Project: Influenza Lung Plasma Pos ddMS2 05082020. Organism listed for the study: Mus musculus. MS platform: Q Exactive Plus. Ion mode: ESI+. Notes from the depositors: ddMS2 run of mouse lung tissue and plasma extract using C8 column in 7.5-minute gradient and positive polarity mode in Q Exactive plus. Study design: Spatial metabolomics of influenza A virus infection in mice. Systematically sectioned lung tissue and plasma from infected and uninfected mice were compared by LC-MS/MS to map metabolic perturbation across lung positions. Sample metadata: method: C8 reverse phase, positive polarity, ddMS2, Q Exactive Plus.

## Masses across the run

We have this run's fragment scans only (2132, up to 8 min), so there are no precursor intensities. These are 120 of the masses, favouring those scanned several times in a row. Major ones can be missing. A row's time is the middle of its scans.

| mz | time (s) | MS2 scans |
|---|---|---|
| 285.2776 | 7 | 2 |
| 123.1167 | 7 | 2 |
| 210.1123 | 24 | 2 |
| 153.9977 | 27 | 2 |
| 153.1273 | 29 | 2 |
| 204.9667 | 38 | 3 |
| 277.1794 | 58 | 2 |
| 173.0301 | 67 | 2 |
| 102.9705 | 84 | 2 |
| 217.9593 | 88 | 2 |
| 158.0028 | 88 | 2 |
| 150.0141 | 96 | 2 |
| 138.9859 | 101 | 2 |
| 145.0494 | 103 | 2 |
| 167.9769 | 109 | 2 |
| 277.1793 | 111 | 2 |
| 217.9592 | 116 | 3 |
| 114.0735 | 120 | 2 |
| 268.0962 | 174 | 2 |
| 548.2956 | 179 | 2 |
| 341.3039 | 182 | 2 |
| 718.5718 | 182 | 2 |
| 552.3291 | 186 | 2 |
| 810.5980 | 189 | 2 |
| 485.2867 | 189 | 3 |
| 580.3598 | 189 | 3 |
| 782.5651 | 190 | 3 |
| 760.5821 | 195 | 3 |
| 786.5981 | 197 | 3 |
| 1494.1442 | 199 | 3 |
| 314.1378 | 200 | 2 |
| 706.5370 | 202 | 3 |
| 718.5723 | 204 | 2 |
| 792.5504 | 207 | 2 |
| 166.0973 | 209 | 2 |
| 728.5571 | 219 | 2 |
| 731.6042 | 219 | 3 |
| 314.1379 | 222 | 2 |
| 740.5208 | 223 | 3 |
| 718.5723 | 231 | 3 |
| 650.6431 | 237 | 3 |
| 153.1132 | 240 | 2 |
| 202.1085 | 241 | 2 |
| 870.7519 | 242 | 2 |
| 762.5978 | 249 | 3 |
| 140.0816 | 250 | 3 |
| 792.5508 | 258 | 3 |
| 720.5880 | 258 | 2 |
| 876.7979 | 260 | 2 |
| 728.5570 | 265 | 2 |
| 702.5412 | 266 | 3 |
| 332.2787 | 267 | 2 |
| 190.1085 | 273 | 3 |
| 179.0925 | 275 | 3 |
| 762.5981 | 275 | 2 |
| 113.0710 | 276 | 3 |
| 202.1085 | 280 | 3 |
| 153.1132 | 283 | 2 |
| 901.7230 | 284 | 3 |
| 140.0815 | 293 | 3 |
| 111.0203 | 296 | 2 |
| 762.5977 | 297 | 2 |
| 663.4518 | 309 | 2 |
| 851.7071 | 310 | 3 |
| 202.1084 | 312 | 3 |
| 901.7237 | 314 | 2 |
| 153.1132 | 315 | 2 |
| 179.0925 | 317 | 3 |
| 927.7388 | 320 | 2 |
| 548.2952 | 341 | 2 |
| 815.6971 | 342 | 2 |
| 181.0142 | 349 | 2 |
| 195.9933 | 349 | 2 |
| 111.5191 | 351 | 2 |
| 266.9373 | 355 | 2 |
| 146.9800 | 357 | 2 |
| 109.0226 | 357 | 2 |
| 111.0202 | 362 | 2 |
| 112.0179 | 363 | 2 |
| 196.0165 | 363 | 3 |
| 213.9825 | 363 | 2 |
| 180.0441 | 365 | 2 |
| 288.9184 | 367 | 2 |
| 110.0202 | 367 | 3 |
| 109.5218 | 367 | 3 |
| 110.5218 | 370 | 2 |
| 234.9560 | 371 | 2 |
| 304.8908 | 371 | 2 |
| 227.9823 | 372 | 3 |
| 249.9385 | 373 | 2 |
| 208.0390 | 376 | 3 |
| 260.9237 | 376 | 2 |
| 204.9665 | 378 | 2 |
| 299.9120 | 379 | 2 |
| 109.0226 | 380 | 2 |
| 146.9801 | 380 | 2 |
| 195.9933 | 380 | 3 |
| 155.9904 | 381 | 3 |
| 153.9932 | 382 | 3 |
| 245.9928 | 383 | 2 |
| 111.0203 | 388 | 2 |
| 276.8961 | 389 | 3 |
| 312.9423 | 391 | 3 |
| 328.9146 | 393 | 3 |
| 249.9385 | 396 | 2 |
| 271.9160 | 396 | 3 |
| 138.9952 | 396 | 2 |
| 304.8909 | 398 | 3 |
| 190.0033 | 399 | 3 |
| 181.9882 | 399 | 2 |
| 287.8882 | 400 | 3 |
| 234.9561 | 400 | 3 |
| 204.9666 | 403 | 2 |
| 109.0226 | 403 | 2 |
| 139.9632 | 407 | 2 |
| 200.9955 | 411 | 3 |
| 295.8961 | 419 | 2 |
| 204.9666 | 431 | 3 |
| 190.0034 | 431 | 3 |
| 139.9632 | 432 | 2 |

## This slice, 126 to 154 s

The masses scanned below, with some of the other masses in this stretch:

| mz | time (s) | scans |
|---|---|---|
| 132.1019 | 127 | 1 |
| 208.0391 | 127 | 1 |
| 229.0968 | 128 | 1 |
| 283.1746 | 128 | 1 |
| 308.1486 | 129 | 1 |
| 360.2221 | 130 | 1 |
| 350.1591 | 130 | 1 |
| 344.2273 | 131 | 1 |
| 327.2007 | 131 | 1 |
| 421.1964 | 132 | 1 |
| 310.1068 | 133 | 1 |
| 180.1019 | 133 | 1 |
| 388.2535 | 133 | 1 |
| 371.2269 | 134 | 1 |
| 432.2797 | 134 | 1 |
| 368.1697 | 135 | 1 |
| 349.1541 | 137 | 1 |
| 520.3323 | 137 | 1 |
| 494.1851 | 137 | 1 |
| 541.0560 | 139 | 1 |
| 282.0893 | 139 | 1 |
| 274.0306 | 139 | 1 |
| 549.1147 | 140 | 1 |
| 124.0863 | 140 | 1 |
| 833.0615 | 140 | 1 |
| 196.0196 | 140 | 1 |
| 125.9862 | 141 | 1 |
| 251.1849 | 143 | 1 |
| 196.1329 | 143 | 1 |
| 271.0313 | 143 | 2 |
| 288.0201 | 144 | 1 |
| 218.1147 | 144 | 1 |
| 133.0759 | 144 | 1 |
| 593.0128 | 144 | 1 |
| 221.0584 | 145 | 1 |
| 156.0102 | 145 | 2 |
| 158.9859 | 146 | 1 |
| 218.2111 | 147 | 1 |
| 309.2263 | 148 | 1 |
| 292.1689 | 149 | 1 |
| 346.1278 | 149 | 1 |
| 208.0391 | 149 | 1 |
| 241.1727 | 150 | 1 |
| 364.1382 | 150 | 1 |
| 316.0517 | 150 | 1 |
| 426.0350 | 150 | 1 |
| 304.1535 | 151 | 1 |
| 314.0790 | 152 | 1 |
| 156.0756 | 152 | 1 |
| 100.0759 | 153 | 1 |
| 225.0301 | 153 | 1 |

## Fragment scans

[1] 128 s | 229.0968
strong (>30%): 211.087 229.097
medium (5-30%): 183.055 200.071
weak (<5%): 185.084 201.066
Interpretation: C13H13N2O2+; most likely C13H12N2O2 as [M+H]+. No structure assigned. Estimated probability 0.96.
Candidates for C13H12N2O2 [M+H]+, with the chance of each:
- O=c1c(C=NO)cc2cccc3c2n1CCC3: 0.50
- O=c1cc(C=NO)c2cccc3c2n1CCC3: 0.04
- not listed: 0.46
Peaks:
- m/z 183.055 C11H7N2O+ loss of C2H6O
- m/z 200.071 C12H10NO2+ loss of CH3N
- m/z 201.066 C11H9N2O2+ loss of C2H4
- m/z 211.087 C13H11N2O+ loss of H2O
- m/z 229.097 C13H13N2O2+ precursor

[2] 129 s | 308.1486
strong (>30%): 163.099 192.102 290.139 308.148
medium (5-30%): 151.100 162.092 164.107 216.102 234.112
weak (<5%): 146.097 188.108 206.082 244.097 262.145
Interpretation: Composition C16H22NO5+; not identified further. Estimated probability 0.99.
Peaks:
- m/z 162.092 C10H12NO+
- m/z 163.099 C10H13NO+•
- m/z 164.107 C10H14NO+
- m/z 188.108 C12H14NO+
- m/z 192.102 C11H14NO2+
- m/z 216.102 C13H14NO2+ loss of C3H8O3
- m/z 290.139 C16H20NO4+ loss of H2O
- m/z 308.148 C16H22NO5+ precursor

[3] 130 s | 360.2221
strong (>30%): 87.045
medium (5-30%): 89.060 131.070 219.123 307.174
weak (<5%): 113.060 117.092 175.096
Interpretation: Small ions: 89.060 C4H9O2+, 87.045 C4H7O2+.

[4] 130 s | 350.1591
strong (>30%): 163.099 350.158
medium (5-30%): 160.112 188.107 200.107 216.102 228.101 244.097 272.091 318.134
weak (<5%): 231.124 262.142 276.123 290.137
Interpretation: Neutral losses: CH4O to 318.134, C6H10O5 to 188.107.

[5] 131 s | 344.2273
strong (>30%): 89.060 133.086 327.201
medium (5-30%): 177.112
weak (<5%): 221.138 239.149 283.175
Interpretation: Best structure, with high confidence: heptaethylene glycol, OCCOCCOCCOCCOCCOCCOCCO (C14H30O8, [M+NH4]+). Estimated probability 0.96. Class: Organooxygen compounds.
Candidates for C14H30O8 [M+NH4]+, with the chance of each:
- heptaethylene glycol, OCCOCCOCCOCCOCCOCCOCCO: 0.96
- not listed: 0.04
Peaks:
- m/z 89.060 C4H9O2+ from *CCOCCO
- m/z 133.086 C6H13O3+ from *CCOCCOCCO
- m/z 177.112 C8H17O4+ from *CCOCCOCCOCCO
- m/z 283.175 C12H27O7+ from *OCCOCCOCCOCCOCCOCCO
- m/z 327.201 C14H31O8+ loss of NH3

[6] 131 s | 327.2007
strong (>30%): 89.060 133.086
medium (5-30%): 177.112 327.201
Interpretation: Comes out with scan 5, and the two masses fit one molecule, C14H30O8, as [M+NH4]+ there and [M+H]+ here. So this ion is probably C14H31O8+.
Peaks:
- m/z 89.060 C4H9O2+
- m/z 133.086 C6H13O3+
- m/z 177.112 C8H17O4+
- m/z 327.201 C14H31O8+ precursor

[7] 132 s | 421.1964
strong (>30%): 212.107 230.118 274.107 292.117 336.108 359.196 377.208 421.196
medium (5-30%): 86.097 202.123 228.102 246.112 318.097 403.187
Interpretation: Tentative composition C21H29N2O7+. Estimated probability 0.52.
Peaks:
- m/z 86.097 C5H12N+
- m/z 202.123 C13H16NO+
- m/z 212.107 C14H14NO+
- m/z 228.102 C14H14NO2+
- m/z 230.118 C14H16NO2+
- m/z 246.112 C14H16NO3+
- m/z 274.107 C12H18O7+•
- m/z 336.108 C16H18NO7+ loss of C5H11N
- m/z 377.208 C20H29N2O5+ loss of CO2
- m/z 403.187 C21H27N2O6+ loss of H2O
- m/z 421.196 C21H29N2O7+ precursor

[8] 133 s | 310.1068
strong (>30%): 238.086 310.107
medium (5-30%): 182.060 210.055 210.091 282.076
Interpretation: Tentative composition C18H16NO4+. Estimated probability 0.58.
Peaks:
- m/z 182.060 C12H8NO+
- m/z 210.055 C13H8NO2+
- m/z 238.086 C15H12NO2+ loss of C3H4O2
- m/z 310.107 C18H16NO4+ precursor

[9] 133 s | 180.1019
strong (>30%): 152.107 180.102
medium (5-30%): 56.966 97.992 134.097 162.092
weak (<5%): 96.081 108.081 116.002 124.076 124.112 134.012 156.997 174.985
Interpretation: Composition C10H14NO2+; not identified further. Estimated probability 1.00.
Peaks:
- m/z 96.081 C6H10N+ loss of C4H4O2
- m/z 108.081 C7H10N+ loss of C3H4O2
- m/z 124.076 C7H10NO+ loss of C3H4O
- m/z 124.112 C8H14N+ loss of C2O2
- m/z 134.097 C9H12N+ loss of CH2O2
- m/z 152.107 C9H14NO+ loss of CO
- m/z 162.092 C10H12NO+ loss of H2O
- m/z 180.102 C10H14NO2+ precursor

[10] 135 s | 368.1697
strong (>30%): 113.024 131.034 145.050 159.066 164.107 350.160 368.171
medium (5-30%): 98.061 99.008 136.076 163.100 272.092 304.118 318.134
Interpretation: C18H26NO7+; most likely C18H25NO7 as [M+H]+. No structure assigned. Estimated probability 0.84.
Peaks:
- m/z 98.061 C5H8NO+
- m/z 99.008 C4H3O3+
- m/z 113.024 C5H5O3+
- m/z 131.034 C5H7O4+
- m/z 136.076 C8H10NO+
- m/z 145.050 C6H9O4+
- m/z 159.066 C7H11O4+
- m/z 163.100 C10H13NO+•
- m/z 164.107 C10H14NO+
- m/z 272.092 C15H14NO4+
- m/z 304.118 C16H18NO5+
- m/z 318.134 C17H20NO5+
- m/z 368.171 C18H26NO7+ precursor

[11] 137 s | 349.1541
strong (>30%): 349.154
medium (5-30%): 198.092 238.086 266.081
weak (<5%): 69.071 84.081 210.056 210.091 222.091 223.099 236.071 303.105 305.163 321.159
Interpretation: Tentative composition C21H21N2O3+. Estimated probability 0.73.
Peaks:
- m/z 69.071 C5H9+
- m/z 84.081 C5H10N+
- m/z 198.092 C13H12NO+
- m/z 210.056 C13H8NO2+
- m/z 222.091 C15H12NO+
- m/z 223.099 C15H13NO+•
- m/z 236.071 C15H10NO2+
- m/z 238.086 C15H12NO2+
- m/z 266.081 C16H12NO3+ loss of C5H9N
- m/z 349.154 C21H21N2O3+ precursor

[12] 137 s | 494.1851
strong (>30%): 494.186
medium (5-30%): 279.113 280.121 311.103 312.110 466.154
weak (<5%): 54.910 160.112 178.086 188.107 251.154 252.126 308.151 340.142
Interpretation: Tentative composition C25H28N5O4S+. Estimated probability 0.56.
Candidates for C25H27N5O4S [M+H]+, with the chance of each:
- CCN(CC)c1ccc2cc(Nc3ccc(S(=O)(=O)Nc4nc(C)cc(C)n4)cc3)c(=O)oc2c1 (in silico): 0.11
- not listed: 0.89
Peaks:
- m/z 160.112 C11H14N+
- m/z 178.086 C10H12NO2+
- m/z 188.107 C12H14NO+
- m/z 280.121 C15H14N5O+
- m/z 308.151 C17H18N5O+
- m/z 311.103 C17H15N2O4+
- m/z 312.110 C15H14N5O3+
- m/z 340.142 C17H18N5O3+
- m/z 494.186 C25H28N5O4S+ precursor

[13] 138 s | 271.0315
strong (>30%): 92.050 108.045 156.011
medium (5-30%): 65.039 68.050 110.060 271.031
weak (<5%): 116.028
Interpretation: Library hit: sulfamethizole; C9H10N4O2S2; [M+H]+; Cc1nnc(NS(=O)(=O)c2ccc(N)cc2)s1. Stereochemistry is not determined.
Peaks:
- m/z 65.039 C5H5+
- m/z 68.050 C4H6N+
- m/z 92.050 C6H6N+ from *c1ccc(N)cc1
- m/z 108.045 C6H6NO+
- m/z 110.060 C6H8NO+
- m/z 116.028 C3H6N3S+
- m/z 156.011 C6H6NO2S+ from *S(=O)(=O)c1ccc(N)cc1
- m/z 271.031 C9H11N4O2S2+ precursor

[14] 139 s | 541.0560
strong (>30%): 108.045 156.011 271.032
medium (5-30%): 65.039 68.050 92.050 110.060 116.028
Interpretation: Comes out with scan 13, and together they fit one molecule, C9H10N4O2S2, as [M+H]+ there and [2M+H]+ here. Going by this scan only: The ion at 271.032 would be the monomer if this is a proton-bound dimer. Small ions: 110.060 C6H8NO+, 108.045 C6H6NO+, 92.050 C6H6N+, 68.050 C4H6N+, 65.039 C5H5+.

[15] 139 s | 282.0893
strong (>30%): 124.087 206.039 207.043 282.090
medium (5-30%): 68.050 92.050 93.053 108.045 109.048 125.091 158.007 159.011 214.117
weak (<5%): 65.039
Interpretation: Small ions: 124.087 C6H10N3+, 108.045 C6H6NO+, 92.050 C6H6N+, 68.050 C4H6N+, 65.039 C5H5+.

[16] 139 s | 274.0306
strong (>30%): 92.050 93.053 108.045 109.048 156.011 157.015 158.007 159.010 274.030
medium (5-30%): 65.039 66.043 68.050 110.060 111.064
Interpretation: Formula candidates: C9H12N3O3S2+ 0.60. Top candidate: [M+H]+ of C9H11N3O3S2. Assuming C9H12N3O3S2+: peaks explained: 157.015 C7H9S2+, 156.011 C6H6NO2S+, 110.060 C6H8NO+, 108.045 C6H6NO+, 92.050 C6H6N+, 68.050 C4H6N+, 65.039 C5H5+.

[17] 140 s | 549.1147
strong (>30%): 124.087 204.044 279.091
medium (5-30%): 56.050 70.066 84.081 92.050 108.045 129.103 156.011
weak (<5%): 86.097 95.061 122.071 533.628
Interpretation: Small ions: 129.103 C6H13N2O+, 124.087 C6H10N3+, 108.045 C6H6NO+, 92.050 C6H6N+, 84.081 C5H10N+, 70.066 C4H8N+.

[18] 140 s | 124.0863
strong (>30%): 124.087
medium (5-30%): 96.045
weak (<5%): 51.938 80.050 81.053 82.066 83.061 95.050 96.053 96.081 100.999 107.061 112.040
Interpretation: Tentative composition C6H10N3+. This spectrum alone may not be enough to confirm it.

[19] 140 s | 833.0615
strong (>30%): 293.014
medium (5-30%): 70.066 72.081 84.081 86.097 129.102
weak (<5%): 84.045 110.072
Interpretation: Small ions: 86.097 C5H12N+, 84.081 C5H10N+, 72.081 C4H10N+, 70.066 C4H8N+.

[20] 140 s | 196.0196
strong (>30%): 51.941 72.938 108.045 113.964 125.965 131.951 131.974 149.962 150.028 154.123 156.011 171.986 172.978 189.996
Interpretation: Likely inorganic or metal-containing ion. Estimated probability 0.65.

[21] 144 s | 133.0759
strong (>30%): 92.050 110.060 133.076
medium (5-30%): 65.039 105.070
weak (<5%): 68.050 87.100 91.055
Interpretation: Tentative composition C8H9N2+. Estimated probability 0.81.
Candidates for C8H10N2O [M+H-H2O]+, with the chance of each:
- 3-Aminoacetanilide, CC(=O)Nc1cccc(N)c1: 0.13
- 4`-Aminoacetanilide, CC(=O)Nc1ccc(N)cc1: 0.06
- not listed: 0.81
Peaks:
- m/z 65.039 C5H5+ loss of C3H4N2
- m/z 68.050 C4H6N+ loss of C4H3N
- m/z 92.050 C6H6N+ loss of C2H3N
- m/z 133.076 C8H9N2+ precursor

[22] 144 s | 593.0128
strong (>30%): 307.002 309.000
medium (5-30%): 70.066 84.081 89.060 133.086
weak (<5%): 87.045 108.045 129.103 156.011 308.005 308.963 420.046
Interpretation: Small ions: 133.086 C6H13O3+, 89.060 C4H9O2+, 84.081 C5H10N+, 70.066 C4H8N+.

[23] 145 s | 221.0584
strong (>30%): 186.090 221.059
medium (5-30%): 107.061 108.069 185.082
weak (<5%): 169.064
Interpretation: C10H10ClN4+; most likely C10H9ClN4 as [M+H]+. No structure assigned. Estimated probability 0.98.
Candidates for C10H9ClN4 [M+H]+, with the chance of each:
- 4-N-(6-chloropyridazin-3-yl)benzene-1,4-diamine, Nc1ccc(Nc2ccc(Cl)nn2)cc1: 0.15
- 4-N-(5-chloropyrimidin-2-yl)benzene-1,4-diamine, Nc1ccc(Nc2ncc(Cl)cn2)cc1: 0.04
- Nc1ccc(Nc2nccc(Cl)n2)cc1 (in silico): 0.03
- not listed: 0.78
Peaks:
- m/z 107.061 C6H7N2+
- m/z 108.069 C6H8N2+•
- m/z 185.082 C10H9N4+ loss of HCl
- m/z 186.090 C10H10N4+•
- m/z 221.059 C10H10ClN4+ precursor

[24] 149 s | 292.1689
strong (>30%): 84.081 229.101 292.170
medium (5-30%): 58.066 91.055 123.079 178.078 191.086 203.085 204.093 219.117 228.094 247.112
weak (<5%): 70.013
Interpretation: C20H22NO+; most likely C20H21NO as [M+H]+. No structure assigned. Estimated probability 0.90.
Candidates for C20H21NO [M+H]+, with the chance of each:
- CN(C)CCC=C1c2ccccc2C2OC2c2ccccc21: 0.24
- CN(C)CCC=C1c2ccccc2CC(=O)c2ccccc21 (in silico): 0.14
- not listed: 0.62
Peaks:
- m/z 58.066 C3H8N+
- m/z 84.081 C5H10N+
- m/z 91.055 C7H7+
- m/z 178.078 C14H10+•
- m/z 191.086 C15H11+
- m/z 204.093 C16H12+•
- m/z 219.117 C17H15+ loss of C3H7NO
- m/z 228.094 C18H12+•
- m/z 229.101 C18H13+
- m/z 247.112 C18H15O+ loss of C2H7N
- m/z 292.170 C20H22NO+ precursor

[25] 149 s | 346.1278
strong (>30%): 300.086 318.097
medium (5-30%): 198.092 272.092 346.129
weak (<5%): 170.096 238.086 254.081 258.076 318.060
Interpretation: C18H20NO6+; most likely C18H19NO6 as [M+H]+. No structure assigned.

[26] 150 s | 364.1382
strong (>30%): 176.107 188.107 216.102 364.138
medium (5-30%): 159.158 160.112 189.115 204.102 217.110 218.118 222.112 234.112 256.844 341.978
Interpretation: Tentative composition C18H22NO7+. This ion alone may not settle the call. Estimated probability 0.85.
Peaks:
- m/z 160.112 C11H14N+
- m/z 176.107 C11H14NO+
- m/z 188.107 C12H14NO+
- m/z 189.115 C12H15NO+•
- m/z 204.102 C12H14NO2+
- m/z 216.102 C13H14NO2+
- m/z 217.110 C13H15NO2+•
- m/z 218.118 C13H16NO2+
- m/z 364.138 C18H22NO7+ precursor

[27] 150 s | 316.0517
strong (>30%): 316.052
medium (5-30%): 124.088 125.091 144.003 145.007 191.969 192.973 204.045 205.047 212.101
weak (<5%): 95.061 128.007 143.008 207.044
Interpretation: Small ions: 95.061 C5H7N2+.

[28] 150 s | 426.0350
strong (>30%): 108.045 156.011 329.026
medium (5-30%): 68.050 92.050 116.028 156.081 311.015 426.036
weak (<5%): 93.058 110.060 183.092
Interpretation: C15H16N5O4S3+; most likely C15H15N5O4S3 as [M+H]+. No structure assigned. Estimated probability 0.99. Class: Benzene and substituted derivatives.
Candidates for C15H15N5O4S3 [M+H]+, with the chance of each:
- Cc1nnc(NS(=O)(=O)c2ccc(NS(=O)(=O)c3ccc(N)cc3)cc2)s1 (in silico): 0.22
- not listed: 0.78
Peaks:
- m/z 68.050 C4H6N+
- m/z 92.050 C6H6N+
- m/z 108.045 C6H6NO+
- m/z 110.060 C6H8NO+
- m/z 116.028 C3H6N3S+
- m/z 156.011 C6H6NO2S+
- m/z 156.081 C11H10N+
- m/z 329.026 C10H11N5O4S2+•
- m/z 426.036 C15H16N5O4S3+ precursor

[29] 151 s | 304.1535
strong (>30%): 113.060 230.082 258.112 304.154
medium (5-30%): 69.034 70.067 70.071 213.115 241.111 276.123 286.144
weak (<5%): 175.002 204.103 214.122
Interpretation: C17H22NO4+; most likely C17H21NO4 as [M+H]+. No structure assigned. Estimated probability 0.91.
Peaks:
- m/z 69.034 C4H5O+
- m/z 113.060 C6H9O2+
- m/z 204.103 C12H14NO2+
- m/z 213.115 C14H15NO+•
- m/z 230.082 C13H12NO3+ loss of C4H10O
- m/z 286.144 C17H20NO3+ loss of H2O
- m/z 304.154 C17H22NO4+ precursor

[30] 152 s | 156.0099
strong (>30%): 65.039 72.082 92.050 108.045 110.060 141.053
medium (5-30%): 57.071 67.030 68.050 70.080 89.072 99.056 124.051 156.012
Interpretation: C6H6NO2S+; most likely C6H5NO2S as [M+H]+. No structure assigned.

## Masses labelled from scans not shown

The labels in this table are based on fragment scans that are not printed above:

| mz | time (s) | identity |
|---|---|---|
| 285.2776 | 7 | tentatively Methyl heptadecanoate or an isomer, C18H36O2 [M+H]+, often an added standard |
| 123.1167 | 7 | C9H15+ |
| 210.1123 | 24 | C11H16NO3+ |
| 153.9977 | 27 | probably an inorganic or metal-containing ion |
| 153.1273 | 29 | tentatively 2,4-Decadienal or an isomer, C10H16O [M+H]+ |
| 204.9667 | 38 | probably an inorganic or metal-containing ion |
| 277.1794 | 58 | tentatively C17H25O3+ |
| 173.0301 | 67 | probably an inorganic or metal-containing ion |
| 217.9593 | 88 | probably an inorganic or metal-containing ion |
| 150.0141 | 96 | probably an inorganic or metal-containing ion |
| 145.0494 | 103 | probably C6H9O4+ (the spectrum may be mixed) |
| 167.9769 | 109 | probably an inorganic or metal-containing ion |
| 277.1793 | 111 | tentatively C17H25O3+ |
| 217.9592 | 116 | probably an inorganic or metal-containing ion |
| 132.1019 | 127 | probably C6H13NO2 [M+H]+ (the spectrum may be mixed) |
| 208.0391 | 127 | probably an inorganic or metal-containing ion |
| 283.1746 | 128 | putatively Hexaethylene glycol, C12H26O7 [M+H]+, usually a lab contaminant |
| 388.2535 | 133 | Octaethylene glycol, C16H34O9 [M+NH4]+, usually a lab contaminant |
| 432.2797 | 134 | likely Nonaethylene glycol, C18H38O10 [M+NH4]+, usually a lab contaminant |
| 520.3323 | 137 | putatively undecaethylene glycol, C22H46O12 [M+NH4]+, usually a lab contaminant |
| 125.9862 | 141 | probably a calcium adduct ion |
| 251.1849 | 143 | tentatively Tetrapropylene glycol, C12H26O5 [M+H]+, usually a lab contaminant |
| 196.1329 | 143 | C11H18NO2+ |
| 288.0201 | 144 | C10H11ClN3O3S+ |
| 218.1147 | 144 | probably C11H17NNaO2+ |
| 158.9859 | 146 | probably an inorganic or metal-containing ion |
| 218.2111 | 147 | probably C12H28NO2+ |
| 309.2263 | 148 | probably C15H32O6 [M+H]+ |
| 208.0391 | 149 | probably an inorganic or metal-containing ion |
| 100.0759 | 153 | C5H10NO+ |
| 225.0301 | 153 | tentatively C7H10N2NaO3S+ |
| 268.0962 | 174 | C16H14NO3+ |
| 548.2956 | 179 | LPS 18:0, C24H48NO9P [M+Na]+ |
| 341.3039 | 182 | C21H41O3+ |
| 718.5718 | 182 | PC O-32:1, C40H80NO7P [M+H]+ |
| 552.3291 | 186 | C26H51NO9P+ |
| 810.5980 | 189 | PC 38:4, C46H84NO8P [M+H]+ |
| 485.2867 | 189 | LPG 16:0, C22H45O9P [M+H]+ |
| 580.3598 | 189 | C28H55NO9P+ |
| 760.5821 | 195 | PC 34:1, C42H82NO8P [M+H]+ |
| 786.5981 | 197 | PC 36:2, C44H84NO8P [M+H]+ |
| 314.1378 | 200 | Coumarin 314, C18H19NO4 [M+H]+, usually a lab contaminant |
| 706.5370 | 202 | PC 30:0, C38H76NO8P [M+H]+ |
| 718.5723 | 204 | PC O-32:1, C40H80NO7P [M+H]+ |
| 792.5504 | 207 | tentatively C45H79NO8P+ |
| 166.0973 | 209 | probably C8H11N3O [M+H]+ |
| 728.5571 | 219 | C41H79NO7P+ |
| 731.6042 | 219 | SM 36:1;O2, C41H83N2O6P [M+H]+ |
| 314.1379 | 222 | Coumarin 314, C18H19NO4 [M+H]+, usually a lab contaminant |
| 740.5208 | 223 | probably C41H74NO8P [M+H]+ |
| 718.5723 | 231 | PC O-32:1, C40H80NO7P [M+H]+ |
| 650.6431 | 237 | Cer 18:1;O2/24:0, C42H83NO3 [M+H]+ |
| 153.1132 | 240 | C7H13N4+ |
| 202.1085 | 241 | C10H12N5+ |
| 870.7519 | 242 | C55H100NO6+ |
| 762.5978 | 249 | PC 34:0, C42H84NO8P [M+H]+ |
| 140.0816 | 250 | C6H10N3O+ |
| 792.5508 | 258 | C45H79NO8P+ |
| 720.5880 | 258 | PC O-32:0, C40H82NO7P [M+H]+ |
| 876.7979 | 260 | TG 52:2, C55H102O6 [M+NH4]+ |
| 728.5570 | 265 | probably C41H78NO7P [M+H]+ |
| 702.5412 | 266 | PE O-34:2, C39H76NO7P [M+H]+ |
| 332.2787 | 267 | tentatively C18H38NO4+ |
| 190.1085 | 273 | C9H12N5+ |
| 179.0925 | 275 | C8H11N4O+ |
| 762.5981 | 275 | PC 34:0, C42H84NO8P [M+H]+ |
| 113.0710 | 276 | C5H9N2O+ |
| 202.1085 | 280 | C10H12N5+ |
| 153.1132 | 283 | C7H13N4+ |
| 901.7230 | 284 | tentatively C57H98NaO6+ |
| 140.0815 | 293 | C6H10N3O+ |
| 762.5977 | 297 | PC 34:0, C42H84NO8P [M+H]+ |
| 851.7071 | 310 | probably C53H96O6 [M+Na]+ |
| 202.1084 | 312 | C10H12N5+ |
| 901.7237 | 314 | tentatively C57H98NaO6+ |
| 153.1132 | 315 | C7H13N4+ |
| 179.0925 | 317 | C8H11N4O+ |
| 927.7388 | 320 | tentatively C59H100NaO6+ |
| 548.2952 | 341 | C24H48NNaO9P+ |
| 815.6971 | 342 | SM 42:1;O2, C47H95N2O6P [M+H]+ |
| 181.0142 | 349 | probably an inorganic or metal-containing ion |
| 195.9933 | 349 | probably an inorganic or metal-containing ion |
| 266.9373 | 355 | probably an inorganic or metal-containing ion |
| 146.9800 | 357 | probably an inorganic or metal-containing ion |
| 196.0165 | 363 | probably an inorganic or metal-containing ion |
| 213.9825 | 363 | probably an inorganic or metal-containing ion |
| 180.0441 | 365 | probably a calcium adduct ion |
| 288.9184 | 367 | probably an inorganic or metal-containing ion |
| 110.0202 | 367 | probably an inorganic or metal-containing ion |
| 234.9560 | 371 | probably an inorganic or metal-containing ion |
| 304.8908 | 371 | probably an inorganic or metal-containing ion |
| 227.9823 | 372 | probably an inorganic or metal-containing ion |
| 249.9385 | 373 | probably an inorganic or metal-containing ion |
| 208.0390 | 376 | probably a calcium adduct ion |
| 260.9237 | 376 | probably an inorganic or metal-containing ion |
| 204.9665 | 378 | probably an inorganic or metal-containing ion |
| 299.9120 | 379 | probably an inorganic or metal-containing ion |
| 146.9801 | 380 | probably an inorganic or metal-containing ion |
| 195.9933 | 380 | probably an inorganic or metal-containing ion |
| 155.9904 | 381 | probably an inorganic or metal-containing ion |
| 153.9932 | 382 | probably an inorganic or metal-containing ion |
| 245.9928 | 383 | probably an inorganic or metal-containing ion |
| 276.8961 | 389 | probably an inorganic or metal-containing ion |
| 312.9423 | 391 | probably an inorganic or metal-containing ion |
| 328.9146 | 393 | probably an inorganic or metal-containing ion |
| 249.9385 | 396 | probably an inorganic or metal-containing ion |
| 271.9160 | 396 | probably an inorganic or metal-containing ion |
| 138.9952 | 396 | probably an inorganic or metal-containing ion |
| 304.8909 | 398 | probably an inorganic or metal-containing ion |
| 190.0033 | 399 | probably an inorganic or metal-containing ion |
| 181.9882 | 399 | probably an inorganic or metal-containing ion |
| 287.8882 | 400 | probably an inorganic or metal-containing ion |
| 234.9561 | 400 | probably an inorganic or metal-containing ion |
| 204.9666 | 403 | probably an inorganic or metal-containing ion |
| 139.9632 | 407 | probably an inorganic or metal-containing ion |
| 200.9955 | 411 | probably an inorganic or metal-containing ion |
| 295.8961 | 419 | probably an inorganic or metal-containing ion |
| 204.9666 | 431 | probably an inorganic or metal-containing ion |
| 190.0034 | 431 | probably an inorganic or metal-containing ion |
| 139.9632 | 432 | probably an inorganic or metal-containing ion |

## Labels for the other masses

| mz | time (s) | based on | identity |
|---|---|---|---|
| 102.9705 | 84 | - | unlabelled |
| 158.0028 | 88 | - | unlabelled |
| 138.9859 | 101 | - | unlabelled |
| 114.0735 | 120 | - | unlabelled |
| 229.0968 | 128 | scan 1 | probably C13H12N2O2 [M+H]+ |
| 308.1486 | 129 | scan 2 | C16H22NO5+ |
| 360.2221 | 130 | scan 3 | unlabelled |
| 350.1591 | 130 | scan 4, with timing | probably [M+H-H2O]+ of the molecule that gives 368.1697 (C18H25NO7) |
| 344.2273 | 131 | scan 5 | heptaethylene glycol, C14H30O8 [M+NH4]+, usually a lab contaminant |
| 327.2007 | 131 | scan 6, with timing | probably [M+H]+ of the molecule that gives 344.2273 (heptaethylene glycol), usually a lab contaminant |
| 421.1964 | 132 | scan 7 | tentatively C21H29N2O7+ |
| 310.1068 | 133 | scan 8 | tentatively C18H16NO4+ |
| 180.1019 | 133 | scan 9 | C10H14NO2+ |
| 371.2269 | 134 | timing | probably [M+H]+ of the molecule that gives 388.2535 (Octaethylene glycol), usually a lab contaminant |
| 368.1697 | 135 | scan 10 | probably C18H25NO7 [M+H]+ |
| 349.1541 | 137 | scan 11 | tentatively C21H21N2O3+ |
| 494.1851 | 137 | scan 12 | tentatively C25H28N5O4S+ |
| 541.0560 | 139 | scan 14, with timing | probably [2M+H]+ of the molecule that gives 271.0313 (putatively sulfamethizole), often an added standard |
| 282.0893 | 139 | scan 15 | unlabelled |
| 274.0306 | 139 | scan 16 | unlabelled |
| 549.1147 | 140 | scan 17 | unlabelled |
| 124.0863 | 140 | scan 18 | tentatively C6H10N3+ |
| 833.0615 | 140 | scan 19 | unlabelled |
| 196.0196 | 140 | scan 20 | probably an inorganic or metal-containing ion |
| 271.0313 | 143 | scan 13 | putatively sulfamethizole, C9H10N4O2S2 [M+H]+, often an added standard |
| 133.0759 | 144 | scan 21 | tentatively C8H9N2+ |
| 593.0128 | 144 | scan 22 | unlabelled |
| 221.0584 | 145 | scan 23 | probably C10H9ClN4 [M+H]+ |
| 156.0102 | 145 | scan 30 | probably C6H5NO2S [M+H]+ |
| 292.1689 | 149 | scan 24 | probably C20H21NO [M+H]+ |
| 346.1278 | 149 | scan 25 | probably C18H19NO6 [M+H]+ |
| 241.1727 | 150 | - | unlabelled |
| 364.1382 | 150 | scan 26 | tentatively C18H22NO7+ |
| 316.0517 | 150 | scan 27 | unlabelled |
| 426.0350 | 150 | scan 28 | probably C15H15N5O4S3 [M+H]+ |
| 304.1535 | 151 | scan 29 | probably C17H21NO4 [M+H]+ |
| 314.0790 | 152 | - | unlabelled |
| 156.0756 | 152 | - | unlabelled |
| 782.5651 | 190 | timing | probably [M+Na]+ of the molecule that gives 760.5821 (PC 34:1) |
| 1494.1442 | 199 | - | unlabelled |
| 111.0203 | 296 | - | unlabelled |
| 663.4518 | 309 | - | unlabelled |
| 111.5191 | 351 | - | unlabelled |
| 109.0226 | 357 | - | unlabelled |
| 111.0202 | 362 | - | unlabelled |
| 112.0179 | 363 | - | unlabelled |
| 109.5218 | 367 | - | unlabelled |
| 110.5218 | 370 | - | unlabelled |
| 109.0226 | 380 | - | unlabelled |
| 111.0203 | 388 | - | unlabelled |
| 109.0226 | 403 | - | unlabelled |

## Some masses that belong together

- At 131 s, 2 masses probably come from one molecule, heptaethylene glycol (C14H30O8), usually a lab contaminant: 344.2273 [M+NH4]+ and 327.2007 [M+H]+.
- At 133 s, 2 masses probably come from one molecule, Octaethylene glycol (C16H34O9), usually a lab contaminant: 388.2535 [M+NH4]+ and 371.2269 [M+H]+.
- At 135 s, 2 masses probably come from one molecule, C18H25NO7: 368.1697 [M+H]+ and 350.1591 [M+H-H2O]+.
- At 143 s, 2 masses probably come from one molecule, putatively sulfamethizole (C9H10N4O2S2), often an added standard: 271.0313 [M+H]+ and 541.0560 [2M+H]+.
- At 195 s, 2 masses probably come from one molecule, PC 34:1 (C42H82NO8P): 760.5821 [M+H]+ and 782.5651 [M+Na]+.